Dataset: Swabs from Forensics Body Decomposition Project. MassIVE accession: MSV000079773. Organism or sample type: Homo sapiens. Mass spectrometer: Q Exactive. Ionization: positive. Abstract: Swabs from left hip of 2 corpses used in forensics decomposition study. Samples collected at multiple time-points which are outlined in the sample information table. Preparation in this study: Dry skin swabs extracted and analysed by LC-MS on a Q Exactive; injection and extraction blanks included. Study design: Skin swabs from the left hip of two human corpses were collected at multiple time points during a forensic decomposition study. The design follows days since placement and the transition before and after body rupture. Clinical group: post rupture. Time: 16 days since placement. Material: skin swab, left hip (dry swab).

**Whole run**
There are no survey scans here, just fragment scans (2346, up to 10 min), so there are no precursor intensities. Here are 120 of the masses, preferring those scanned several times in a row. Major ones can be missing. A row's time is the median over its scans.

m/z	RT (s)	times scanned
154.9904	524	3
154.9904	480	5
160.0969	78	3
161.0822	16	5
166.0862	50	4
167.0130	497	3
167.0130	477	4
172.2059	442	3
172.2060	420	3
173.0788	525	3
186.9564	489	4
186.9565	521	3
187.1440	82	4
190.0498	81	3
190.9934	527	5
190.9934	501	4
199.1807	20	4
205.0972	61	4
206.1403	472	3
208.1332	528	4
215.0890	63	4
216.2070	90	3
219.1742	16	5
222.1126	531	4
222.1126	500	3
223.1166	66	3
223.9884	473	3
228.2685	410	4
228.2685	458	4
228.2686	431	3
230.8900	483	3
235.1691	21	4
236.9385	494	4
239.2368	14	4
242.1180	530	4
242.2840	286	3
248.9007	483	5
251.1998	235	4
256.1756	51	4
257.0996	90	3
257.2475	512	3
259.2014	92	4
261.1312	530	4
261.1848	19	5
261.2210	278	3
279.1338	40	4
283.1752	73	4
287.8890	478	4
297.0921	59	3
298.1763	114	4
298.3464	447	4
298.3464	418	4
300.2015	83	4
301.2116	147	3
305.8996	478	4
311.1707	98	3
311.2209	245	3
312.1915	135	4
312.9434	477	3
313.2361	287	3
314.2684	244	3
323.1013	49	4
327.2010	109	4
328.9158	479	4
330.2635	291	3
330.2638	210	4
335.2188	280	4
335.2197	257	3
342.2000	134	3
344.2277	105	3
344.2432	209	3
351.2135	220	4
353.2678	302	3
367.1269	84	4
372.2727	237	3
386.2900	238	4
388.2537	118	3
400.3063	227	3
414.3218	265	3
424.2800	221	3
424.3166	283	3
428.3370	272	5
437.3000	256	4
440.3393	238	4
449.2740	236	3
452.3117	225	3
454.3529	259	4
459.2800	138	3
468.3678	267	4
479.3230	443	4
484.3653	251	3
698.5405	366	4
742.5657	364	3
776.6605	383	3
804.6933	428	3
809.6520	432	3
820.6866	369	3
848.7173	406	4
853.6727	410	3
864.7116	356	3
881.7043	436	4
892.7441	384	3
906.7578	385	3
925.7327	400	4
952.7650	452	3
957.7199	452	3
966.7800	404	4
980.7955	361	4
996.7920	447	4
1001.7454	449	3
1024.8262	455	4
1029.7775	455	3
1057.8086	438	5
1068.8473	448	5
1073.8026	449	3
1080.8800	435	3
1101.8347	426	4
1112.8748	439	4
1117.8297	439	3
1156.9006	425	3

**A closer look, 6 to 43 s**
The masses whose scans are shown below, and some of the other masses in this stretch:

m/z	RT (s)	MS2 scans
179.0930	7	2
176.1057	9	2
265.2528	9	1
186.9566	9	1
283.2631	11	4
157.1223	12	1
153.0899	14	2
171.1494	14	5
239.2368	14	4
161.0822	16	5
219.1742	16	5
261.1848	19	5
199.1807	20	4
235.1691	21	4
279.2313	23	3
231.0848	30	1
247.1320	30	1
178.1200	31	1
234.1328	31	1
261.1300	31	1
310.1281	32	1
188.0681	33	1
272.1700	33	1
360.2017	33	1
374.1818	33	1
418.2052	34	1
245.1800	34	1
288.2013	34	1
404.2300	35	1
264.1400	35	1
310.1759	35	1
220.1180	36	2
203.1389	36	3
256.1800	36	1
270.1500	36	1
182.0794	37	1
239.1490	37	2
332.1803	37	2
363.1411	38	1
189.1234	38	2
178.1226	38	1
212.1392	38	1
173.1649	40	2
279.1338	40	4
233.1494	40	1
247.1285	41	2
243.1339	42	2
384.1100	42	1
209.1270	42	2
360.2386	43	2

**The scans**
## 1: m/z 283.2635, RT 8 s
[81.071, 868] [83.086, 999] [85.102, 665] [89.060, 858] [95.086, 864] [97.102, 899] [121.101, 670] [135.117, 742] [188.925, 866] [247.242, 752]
Ion formula C18H35O2+; adduct and structure open. Estimated probability 1.00.
Peak assignments:
  83.086 C6H11+
  85.102 C6H13+ loss of C12H22O2
  95.086 C7H11+ loss of C11H24O2
  97.102 C7H13+ loss of C11H22O2
  121.101 C9H13+
  135.117 C10H15+
  247.242 C18H31+ loss of 2 H2O

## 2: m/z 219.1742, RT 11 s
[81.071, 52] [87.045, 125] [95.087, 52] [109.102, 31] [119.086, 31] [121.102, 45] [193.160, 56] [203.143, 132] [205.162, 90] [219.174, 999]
Ion formula C15H23O+; adduct and structure open. Estimated probability 0.91.
Peak assignments:
  81.071 C6H9+ loss of C9H14O
  95.087 C7H11+ loss of C8H12O
  109.102 C8H13+ loss of C7H10O
  119.086 C9H11+ loss of C6H12O
  121.102 C9H13+ loss of C6H10O
  203.143 C14H19O+ loss of CH4
  219.174 C15H23O+ (precursor)

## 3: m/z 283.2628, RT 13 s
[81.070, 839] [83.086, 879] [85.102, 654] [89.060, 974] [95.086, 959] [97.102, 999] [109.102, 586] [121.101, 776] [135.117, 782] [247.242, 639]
Ion formula C18H35O2+; adduct and structure open. Estimated probability 1.00.
Peak assignments:
  81.070 C6H9+
  83.086 C6H11+
  85.102 C6H13+ loss of C12H22O2
  95.086 C7H11+ loss of C11H24O2
  97.102 C7H13+ loss of C11H22O2
  109.102 C8H13+ loss of C10H22O2
  121.101 C9H13+
  135.117 C10H15+
  247.242 C18H31+ loss of 2 H2O

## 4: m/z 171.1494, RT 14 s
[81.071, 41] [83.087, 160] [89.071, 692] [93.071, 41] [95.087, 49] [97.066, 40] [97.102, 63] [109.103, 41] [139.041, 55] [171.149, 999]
Ion C9H19N2O+, likely [M+H]+ of C9H18N2O; structure open. Estimated probability 0.91.
Peak assignments:
  89.071 C3H9N2O+ loss of C6H10
  97.102 C7H13+ loss of C2H6N2O
  171.149 C9H19N2O+ (precursor)
Structure candidates for C9H18N2O [M+H]+, most likely first:
  3-Cyclohexyl-1,1-dimethylurea, CN(C)C(=O)NC1CCCCC1, p=0.25
  1-Cyclohexyl-3-ethylurea, CCNC(=O)NC1CCCCC1, p=0.05
  none of these, p=0.70

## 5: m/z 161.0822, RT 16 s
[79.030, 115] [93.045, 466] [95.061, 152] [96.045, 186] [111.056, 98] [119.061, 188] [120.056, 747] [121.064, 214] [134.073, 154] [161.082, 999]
Ion formula C8H9N4+; adduct and structure open. Estimated probability 0.97.
Peak assignments:
  93.045 C5H5N2+ loss of C3H4N2
  95.061 C5H7N2+ loss of C3H2N2
  119.061 C7H7N2+ loss of CH2N2
  120.056 C6H6N3+ loss of C2H3N
  121.064 C6H7N3+•
  161.082 C8H9N4+ (precursor)

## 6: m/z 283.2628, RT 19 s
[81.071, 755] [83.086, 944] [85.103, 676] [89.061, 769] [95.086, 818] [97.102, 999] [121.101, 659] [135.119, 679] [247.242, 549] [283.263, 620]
Ion formula C18H35O2+; adduct and structure open. Estimated probability 1.00.
Peak assignments:
  81.071 C6H9+
  83.086 C6H11+
  95.086 C7H11+ loss of C11H24O2
  97.102 C7H13+ loss of C11H22O2
  121.101 C9H13+
  247.242 C18H31+ loss of 2 H2O
  283.263 C18H35O2+ (precursor)

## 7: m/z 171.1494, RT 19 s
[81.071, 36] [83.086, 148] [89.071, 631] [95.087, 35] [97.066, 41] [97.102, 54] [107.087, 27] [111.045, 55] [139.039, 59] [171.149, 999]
Ion C9H19N2O+, likely [M+H]+ of C9H18N2O; structure open. Estimated probability 0.91.
Peak assignments:
  83.086 C6H11+ loss of C3H8N2O
  89.071 C3H9N2O+ loss of C6H10
  107.087 C8H11+
  171.149 C9H19N2O+ (precursor)
Structure candidates for C9H18N2O [M+H]+, most likely first:
  3-Cyclohexyl-1,1-dimethylurea, CN(C)C(=O)NC1CCCCC1, p=0.25
  1-Cyclohexyl-3-ethylurea, CCNC(=O)NC1CCCCC1, p=0.05
  none of these, p=0.70

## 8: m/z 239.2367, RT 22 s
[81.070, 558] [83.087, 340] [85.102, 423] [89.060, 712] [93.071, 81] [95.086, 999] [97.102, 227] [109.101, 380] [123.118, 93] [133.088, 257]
Ion formula C16H31O+; adduct and structure open. Estimated probability 1.00. Likely class: Fatty Acyls.
Peak assignments:
  81.070 C6H9+ loss of C10H22O
  85.102 C6H13+ loss of C10H18O
  93.071 C7H9+
  95.086 C7H11+ loss of C9H20O
  109.101 C8H13+ loss of C8H18O
  123.118 C9H15+ loss of C7H16O

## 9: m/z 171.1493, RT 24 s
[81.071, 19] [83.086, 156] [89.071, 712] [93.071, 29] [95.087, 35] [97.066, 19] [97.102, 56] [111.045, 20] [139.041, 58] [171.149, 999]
Ion C9H19N2O+, likely [M+H]+ of C9H18N2O; structure open. Estimated probability 0.91.
Peak assignments:
  83.086 C6H11+ loss of C3H8N2O
  89.071 C3H9N2O+ loss of C6H10
  93.071 C7H9+
  171.149 C9H19N2O+ (precursor)
Structure candidates for C9H18N2O [M+H]+, most likely first:
  3-Cyclohexyl-1,1-dimethylurea, CN(C)C(=O)NC1CCCCC1, p=0.25
  1-Cyclohexyl-3-ethylurea, CCNC(=O)NC1CCCCC1, p=0.05
  none of these, p=0.70

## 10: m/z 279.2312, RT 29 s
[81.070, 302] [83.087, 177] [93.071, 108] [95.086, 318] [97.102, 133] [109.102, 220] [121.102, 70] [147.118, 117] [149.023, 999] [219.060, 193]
Ion formula C18H31O2+; adduct and structure open. This scan alone may not settle the call.

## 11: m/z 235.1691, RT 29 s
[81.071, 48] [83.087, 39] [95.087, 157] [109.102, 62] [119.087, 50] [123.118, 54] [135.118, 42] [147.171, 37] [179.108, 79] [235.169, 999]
Tentative composition C15H23O2+.

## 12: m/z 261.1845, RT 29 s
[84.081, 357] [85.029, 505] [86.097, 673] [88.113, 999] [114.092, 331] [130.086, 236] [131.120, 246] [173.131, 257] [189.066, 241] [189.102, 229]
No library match. No confident formula. Low-mass fragments fit 88.113 C5H14N+, 86.097 C5H12N+, 85.029 C4H5O2+, 84.081 C5H10N+.

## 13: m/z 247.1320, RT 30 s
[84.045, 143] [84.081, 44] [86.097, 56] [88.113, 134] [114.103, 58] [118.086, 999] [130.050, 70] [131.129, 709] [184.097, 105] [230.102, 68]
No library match. No confident formula. Low-mass fragments fit 131.129 C5H15N4+, 88.113 C5H14N+, 86.097 C5H12N+, 84.045 C4H6NO+.

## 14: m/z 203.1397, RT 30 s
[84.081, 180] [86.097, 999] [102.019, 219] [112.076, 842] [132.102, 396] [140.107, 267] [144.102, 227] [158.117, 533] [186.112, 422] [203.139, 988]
Ion C9H19N2O3+, likely [M+H]+ of C9H18N2O3; structure open. Estimated probability 0.81.
Peak assignments:
  84.081 C5H10N+ loss of C4H9NO3
  86.097 C5H12N+ loss of C4H7NO3
  102.019 C3H4NO3+ loss of C6H15N
  112.076 C6H10NO+ loss of C3H9NO2
  132.102 C6H14NO2+ loss of C3H5NO
  140.107 C8H14NO+ loss of CH5NO2
  144.102 C7H14NO2+ loss of C2H5NO
  158.117 C8H16NO2+ loss of CH3NO
  186.112 C9H16NO3+ loss of NH3
  203.139 C9H19N2O3+ (precursor)

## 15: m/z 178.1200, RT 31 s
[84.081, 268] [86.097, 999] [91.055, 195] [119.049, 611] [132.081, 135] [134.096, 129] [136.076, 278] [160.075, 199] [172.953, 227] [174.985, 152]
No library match. No confident formula. Low-mass fragments fit 134.096 C9H12N+, 132.081 C9H10N+, 86.097 C5H12N+, 84.081 C5H10N+.

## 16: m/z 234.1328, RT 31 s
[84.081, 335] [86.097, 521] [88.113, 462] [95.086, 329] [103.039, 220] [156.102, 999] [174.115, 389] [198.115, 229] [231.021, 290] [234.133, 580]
Ion C10H20NO5+, likely [M+H]+ of C10H19NO5; structure open. Estimated probability 0.93.
Peak assignments:
  84.081 C5H10N+ loss of C5H10O5
  86.097 C5H12N+ loss of C5H8O5
  88.113 C5H14N+ loss of C5H6O5
  95.086 C7H11+ loss of C3H9NO5
  103.039 C4H7O3+ loss of C6H13NO2
  156.102 C8H14NO2+ loss of C2H6O3
  234.133 C10H20NO5+ (precursor)

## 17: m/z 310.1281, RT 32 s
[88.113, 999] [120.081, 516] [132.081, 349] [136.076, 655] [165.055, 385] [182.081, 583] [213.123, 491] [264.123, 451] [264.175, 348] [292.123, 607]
Ion C15H20NO6+, likely [M+H]+ of C15H19NO6; structure open. Estimated probability 0.81.
Peak assignments:
  88.113 C5H14N+
  120.081 C8H10N+ loss of C7H10O6
  132.081 C9H10N+ loss of C6H10O6
  136.076 C8H10NO+ loss of C7H10O5
  165.055 C9H9O3+ loss of C6H11NO3
  182.081 C9H12NO3+ loss of C6H8O3
  264.123 C14H18NO4+ loss of CH2O2

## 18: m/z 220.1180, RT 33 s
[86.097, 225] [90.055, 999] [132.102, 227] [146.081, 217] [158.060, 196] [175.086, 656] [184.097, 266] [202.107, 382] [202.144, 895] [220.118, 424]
Likely pantothenic acid, CC(C)(CO)C(O)C(=O)NCCC(=O)O (C9H17NO5, [M+H]+). Estimated probability 0.90.
Peak assignments:
  86.097 C5H12N+ loss of C4H6O5
  90.055 C3H8NO2+ loss of C6H10O3
  132.102 C6H14NO2+ loss of C3H4O3
  146.081 C6H12NO3+ (piece *NC(=O)C(O)C(C)(C)CO)
  184.097 C9H14NO3+ loss of 2 H2O
  202.107 C9H16NO4+ loss of H2O
  220.118 C9H18NO5+ (precursor)
Structure candidates for C9H17NO5 [M+H]+, most likely first:
  pantothenic acid, CC(C)(CO)C(O)C(=O)NCCC(=O)O, p=0.90
  none of these, p=0.10

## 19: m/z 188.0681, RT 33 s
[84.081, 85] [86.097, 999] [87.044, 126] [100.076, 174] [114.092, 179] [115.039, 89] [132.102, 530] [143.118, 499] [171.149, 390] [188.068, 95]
Tentative composition C9H11NNaO2+. Another ion of the same compound would help confirm this. Some main peaks are unassigned, so the spectrum may be mixed.

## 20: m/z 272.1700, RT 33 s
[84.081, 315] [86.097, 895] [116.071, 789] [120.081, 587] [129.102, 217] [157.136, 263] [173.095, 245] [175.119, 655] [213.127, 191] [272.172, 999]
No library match. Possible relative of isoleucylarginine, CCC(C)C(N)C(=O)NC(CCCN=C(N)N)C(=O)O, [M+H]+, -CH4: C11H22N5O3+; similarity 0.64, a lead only. No confident formula. Low-mass fragments fit 116.071 C5H10NO2+, 86.097 C5H12N+, 84.081 C5H10N+.

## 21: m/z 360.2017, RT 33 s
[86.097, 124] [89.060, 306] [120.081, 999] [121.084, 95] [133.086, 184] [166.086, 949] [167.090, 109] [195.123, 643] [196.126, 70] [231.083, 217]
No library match. No confident formula. Low-mass fragments fit 120.081 C8H10N+, 89.060 C4H9O2+, 86.097 C5H12N+.

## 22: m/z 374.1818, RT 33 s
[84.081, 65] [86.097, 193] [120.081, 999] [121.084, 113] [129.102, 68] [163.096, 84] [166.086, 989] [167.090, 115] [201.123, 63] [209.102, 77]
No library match. No confident formula. Low-mass fragments fit 120.081 C8H10N+, 86.097 C5H12N+, 84.081 C5H10N+.

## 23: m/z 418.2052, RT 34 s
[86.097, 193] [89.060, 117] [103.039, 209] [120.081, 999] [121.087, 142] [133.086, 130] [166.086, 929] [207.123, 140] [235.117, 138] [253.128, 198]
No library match. No confident formula. Low-mass fragments fit 120.081 C8H10N+, 103.039 C4H7O3+, 89.060 C4H9O2+, 86.097 C5H12N+.

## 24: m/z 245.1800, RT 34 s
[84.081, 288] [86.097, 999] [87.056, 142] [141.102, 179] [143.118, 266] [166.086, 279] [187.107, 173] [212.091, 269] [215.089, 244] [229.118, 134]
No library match. No confident formula. Low-mass fragments fit 86.097 C5H12N+, 84.081 C5H10N+.

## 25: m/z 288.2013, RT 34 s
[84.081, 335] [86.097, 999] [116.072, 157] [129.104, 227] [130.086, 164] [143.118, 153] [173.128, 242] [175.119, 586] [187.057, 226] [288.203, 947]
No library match. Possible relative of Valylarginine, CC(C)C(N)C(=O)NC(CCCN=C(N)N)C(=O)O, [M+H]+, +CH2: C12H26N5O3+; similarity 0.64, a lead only. No confident formula. Low-mass fragments fit 86.097 C5H12N+, 84.081 C5H10N+.

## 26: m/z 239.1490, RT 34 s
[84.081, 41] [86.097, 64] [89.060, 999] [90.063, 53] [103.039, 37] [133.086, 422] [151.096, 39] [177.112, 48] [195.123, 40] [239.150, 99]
Likely pentaethylene glycol, OCCOCCOCCOCCOCCO (C10H22O6, [M+H]+). Estimated probability 0.88. Likely class: Organooxygen compounds.
Peak assignments:
  89.060 C4H9O2+ (piece *CCOCCO)
  133.086 C6H13O3+ (piece *CCOCCOCCO)
  177.112 C8H17O4+ (piece *CCOCCOCCOCCO)
  195.123 C8H19O5+ loss of C2H4O
  239.150 C10H23O6+ (precursor)
Structure candidates for C10H22O6 [M+H]+, most likely first:
  pentaethylene glycol, OCCOCCOCCOCCOCCO, p=0.88
  none of these, p=0.12

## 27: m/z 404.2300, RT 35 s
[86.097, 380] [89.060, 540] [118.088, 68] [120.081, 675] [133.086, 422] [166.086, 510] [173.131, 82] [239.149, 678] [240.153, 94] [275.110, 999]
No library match. No confident formula. Low-mass fragments fit 120.081 C8H10N+, 89.060 C4H9O2+, 86.097 C5H12N+.

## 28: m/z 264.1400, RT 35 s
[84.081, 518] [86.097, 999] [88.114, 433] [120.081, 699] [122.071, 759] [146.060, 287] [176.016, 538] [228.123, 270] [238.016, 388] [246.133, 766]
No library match. No confident formula. Low-mass fragments fit 120.081 C8H10N+, 86.097 C5H12N+, 84.081 C5H10N+.

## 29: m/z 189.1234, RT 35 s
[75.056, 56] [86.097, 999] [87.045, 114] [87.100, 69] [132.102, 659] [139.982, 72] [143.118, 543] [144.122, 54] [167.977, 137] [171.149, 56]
Ion C8H17N2O3+, likely [M+H]+ of C8H16N2O3; structure open. Estimated probability 0.97. Likely class: Carboxylic acids and derivatives.
Peak assignments:
  75.056 C2H7N2O+ loss of C6H10O2
  86.097 C5H12N+ loss of C3H5NO3
  87.045 C4H7O2+ loss of C4H10N2O
  132.102 C6H14NO2+ loss of C2H3NO
  143.118 C7H15N2O+ loss of CH2O2
Structure candidates for C8H16N2O3 [M+H]+, most likely first:
  Gly-Leu, CC(C)CC(NC(=O)CN)C(=O)O, p=0.34
  Gly-Ile, CCC(C)C(NC(=O)CN)C(=O)O, p=0.08
  none of these, p=0.58

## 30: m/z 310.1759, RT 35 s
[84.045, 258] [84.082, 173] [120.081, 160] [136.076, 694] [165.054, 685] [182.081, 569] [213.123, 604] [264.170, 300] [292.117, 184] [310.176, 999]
Ion C15H24N3O4+, likely [M+H]+ of C15H23N3O4; structure open. Estimated probability 0.92.
Peak assignments:
  84.045 C4H6NO+
  120.081 C8H10N+ loss of C7H14N2O4
  136.076 C8H10NO+ loss of C7H14N2O3
  165.054 C9H9O3+ loss of C6H15N3O
  182.081 C9H12NO3+ loss of C6H12N2O
  213.123 C10H17N2O3+ loss of C5H7NO
  264.170 C14H22N3O2+ loss of CH2O2
  310.176 C15H24N3O4+ (precursor)
Structure candidates for C15H23N3O4 [M+H]+, most likely first:
  Pro-Pro-Pro, O=C(O)C1CCCN1C(=O)C1CCCN1C(=O)C1CCCN1, p=0.39
  H-Lys-Tyr-OH, NCCCCC(N)C(=O)NC(Cc1ccc(O)cc1)C(=O)O, p=0.05
  none of these, p=0.56

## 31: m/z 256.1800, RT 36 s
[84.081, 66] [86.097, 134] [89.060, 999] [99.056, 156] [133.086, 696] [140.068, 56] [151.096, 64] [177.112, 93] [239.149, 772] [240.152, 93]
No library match. No confident formula. Low-mass fragments fit 86.097 C5H12N+, 84.081 C5H10N+.

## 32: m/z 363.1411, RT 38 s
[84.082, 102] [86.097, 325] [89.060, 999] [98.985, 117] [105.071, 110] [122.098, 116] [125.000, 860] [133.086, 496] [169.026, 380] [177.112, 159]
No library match. No confident formula. Low-mass fragments fit 89.060 C4H9O2+, 86.097 C5H12N+.

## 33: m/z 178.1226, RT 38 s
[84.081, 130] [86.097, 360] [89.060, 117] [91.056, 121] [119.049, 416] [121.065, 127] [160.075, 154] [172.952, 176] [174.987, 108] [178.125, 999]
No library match. No confident formula. Precursor loses C3H9N to 119.049. Low-mass fragments fit 86.097 C5H12N+, 84.081 C5H10N+.

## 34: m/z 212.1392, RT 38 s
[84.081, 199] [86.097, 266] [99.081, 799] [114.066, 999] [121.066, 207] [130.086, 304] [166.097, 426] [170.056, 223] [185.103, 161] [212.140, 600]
Tentative composition C10H18N3O2+. The call may need more than this one scan. Estimated probability 0.76.
Peak assignments:
  84.081 C5H10N+ loss of C5H8N2O2
  86.097 C5H12N+ loss of C5H6N2O2
  99.081 C6H11O+ loss of C4H7N3O
  114.066 C4H8N3O+ loss of C6H10O
  130.086 C6H12NO2+ loss of C4H6N2
  166.097 C8H12N3O+ loss of C2H6O
  212.140 C10H18N3O2+ (precursor)

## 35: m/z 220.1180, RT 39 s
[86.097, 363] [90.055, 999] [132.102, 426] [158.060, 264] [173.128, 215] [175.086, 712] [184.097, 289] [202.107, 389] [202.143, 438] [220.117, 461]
Likely pantothenic acid, CC(C)(CO)C(O)C(=O)NCCC(=O)O (C9H17NO5, [M+H]+). Estimated probability 0.90.
Peak assignments:
  86.097 C5H12N+ loss of C4H6O5
  90.055 C3H8NO2+ loss of C6H10O3
  132.102 C6H14NO2+ loss of C3H4O3
  184.097 C9H14NO3+ loss of 2 H2O
  202.107 C9H16NO4+ loss of H2O
  220.117 C9H18NO5+ (precursor)
Structure candidates for C9H17NO5 [M+H]+, most likely first:
  pantothenic acid, CC(C)(CO)C(O)C(=O)NCCC(=O)O, p=0.90
  none of these, p=0.10

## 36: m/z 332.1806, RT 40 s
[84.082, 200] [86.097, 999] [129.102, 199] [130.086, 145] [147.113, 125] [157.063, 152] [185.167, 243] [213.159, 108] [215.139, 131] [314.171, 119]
Tentative composition C14H26N3O6+. Estimated probability 0.63.
Peak assignments:
  86.097 C5H12N+
  129.102 C6H13N2O+
  130.086 C6H12NO2+
  147.113 C6H15N2O2+ loss of C8H11NO4
  157.063 C9H7N3+•
  213.159 C11H21N2O2+ loss of C3H5NO4
  215.139 C10H19N2O3+ loss of C4H7NO3
  314.171 C14H24N3O5+ loss of H2O
Structure candidates for C14H25N3O6 [M+H]+, most likely first:
  Ile-Glu-Ala, CCC(C)C(N)C(=O)NC(CCC(=O)O)C(=O)NC(C)C(=O)O, p=0.06
  Ile-Ala-Glu, CCC(C)C(N)C(=O)NC(C)C(=O)NC(CCC(=O)O)C(=O)O, p=0.06
  none of these, p=0.88

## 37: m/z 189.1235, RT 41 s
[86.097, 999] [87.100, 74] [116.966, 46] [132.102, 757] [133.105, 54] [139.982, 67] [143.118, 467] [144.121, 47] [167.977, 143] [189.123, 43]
Ion C8H17N2O3+, likely [M+H]+ of C8H16N2O3; structure open. Estimated probability 0.98. Likely class: Carboxylic acids and derivatives.
Peak assignments:
  86.097 C5H12N+ loss of C3H5NO3
  132.102 C6H14NO2+ loss of C2H3NO
  143.118 C7H15N2O+ loss of CH2O2
  189.123 C8H17N2O3+ (precursor)
Structure candidates for C8H16N2O3 [M+H]+, most likely first:
  Gly-Leu, CC(C)CC(NC(=O)CN)C(=O)O, p=0.35
  Gly-Ile, CCC(C)C(NC(=O)CN)C(=O)O, p=0.08
  none of these, p=0.57

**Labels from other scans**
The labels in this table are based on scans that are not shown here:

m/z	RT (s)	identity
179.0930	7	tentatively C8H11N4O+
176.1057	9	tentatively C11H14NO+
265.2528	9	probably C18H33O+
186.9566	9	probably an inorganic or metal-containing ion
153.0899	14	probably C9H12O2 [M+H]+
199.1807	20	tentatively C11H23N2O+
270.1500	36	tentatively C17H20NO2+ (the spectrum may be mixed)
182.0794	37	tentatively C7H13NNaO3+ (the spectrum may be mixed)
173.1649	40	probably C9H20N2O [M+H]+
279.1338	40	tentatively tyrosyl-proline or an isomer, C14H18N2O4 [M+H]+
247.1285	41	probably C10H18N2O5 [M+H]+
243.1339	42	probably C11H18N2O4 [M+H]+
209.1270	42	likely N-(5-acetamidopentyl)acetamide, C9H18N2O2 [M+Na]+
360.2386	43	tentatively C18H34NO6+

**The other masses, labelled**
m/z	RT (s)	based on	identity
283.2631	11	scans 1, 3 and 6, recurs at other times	C18H35O2+ (perhaps background, or a peak's tail)
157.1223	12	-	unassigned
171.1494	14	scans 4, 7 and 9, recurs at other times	probably C9H18N2O [M+H]+ (perhaps background, or a peak's tail)
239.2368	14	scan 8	C16H31O+
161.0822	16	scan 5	C8H9N4+
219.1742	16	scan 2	C15H23O+
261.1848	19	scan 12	unassigned
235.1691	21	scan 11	tentatively C15H23O2+
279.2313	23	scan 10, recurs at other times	probably C18H31O2+ (perhaps background, or a peak's tail)
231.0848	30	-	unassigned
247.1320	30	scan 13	unassigned
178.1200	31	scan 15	unassigned
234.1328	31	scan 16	probably C10H19NO5 [M+H]+
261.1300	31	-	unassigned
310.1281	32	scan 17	probably C15H19NO6 [M+H]+
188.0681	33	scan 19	tentatively C9H11NNaO2+ (the spectrum may be mixed)
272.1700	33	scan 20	unassigned
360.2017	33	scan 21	unassigned
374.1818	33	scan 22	unassigned
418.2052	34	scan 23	unassigned
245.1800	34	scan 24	unassigned
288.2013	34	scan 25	unassigned
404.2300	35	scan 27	unassigned
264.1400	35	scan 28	unassigned
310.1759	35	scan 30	probably C15H23N3O4 [M+H]+
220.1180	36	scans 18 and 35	likely pantothenic acid, C9H17NO5 [M+H]+
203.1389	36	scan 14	probably C9H18N2O3 [M+H]+
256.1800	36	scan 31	unassigned
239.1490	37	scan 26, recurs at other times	likely pentaethylene glycol, C10H22O6 [M+H]+, usually a lab contaminant (perhaps background, or a peak's tail)
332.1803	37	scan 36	tentatively C14H26N3O6+
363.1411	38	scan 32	unassigned
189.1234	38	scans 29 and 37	probably C8H16N2O3 [M+H]+
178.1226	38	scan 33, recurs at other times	unassigned (perhaps background, or a peak's tail)
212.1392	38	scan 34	tentatively C10H18N3O2+
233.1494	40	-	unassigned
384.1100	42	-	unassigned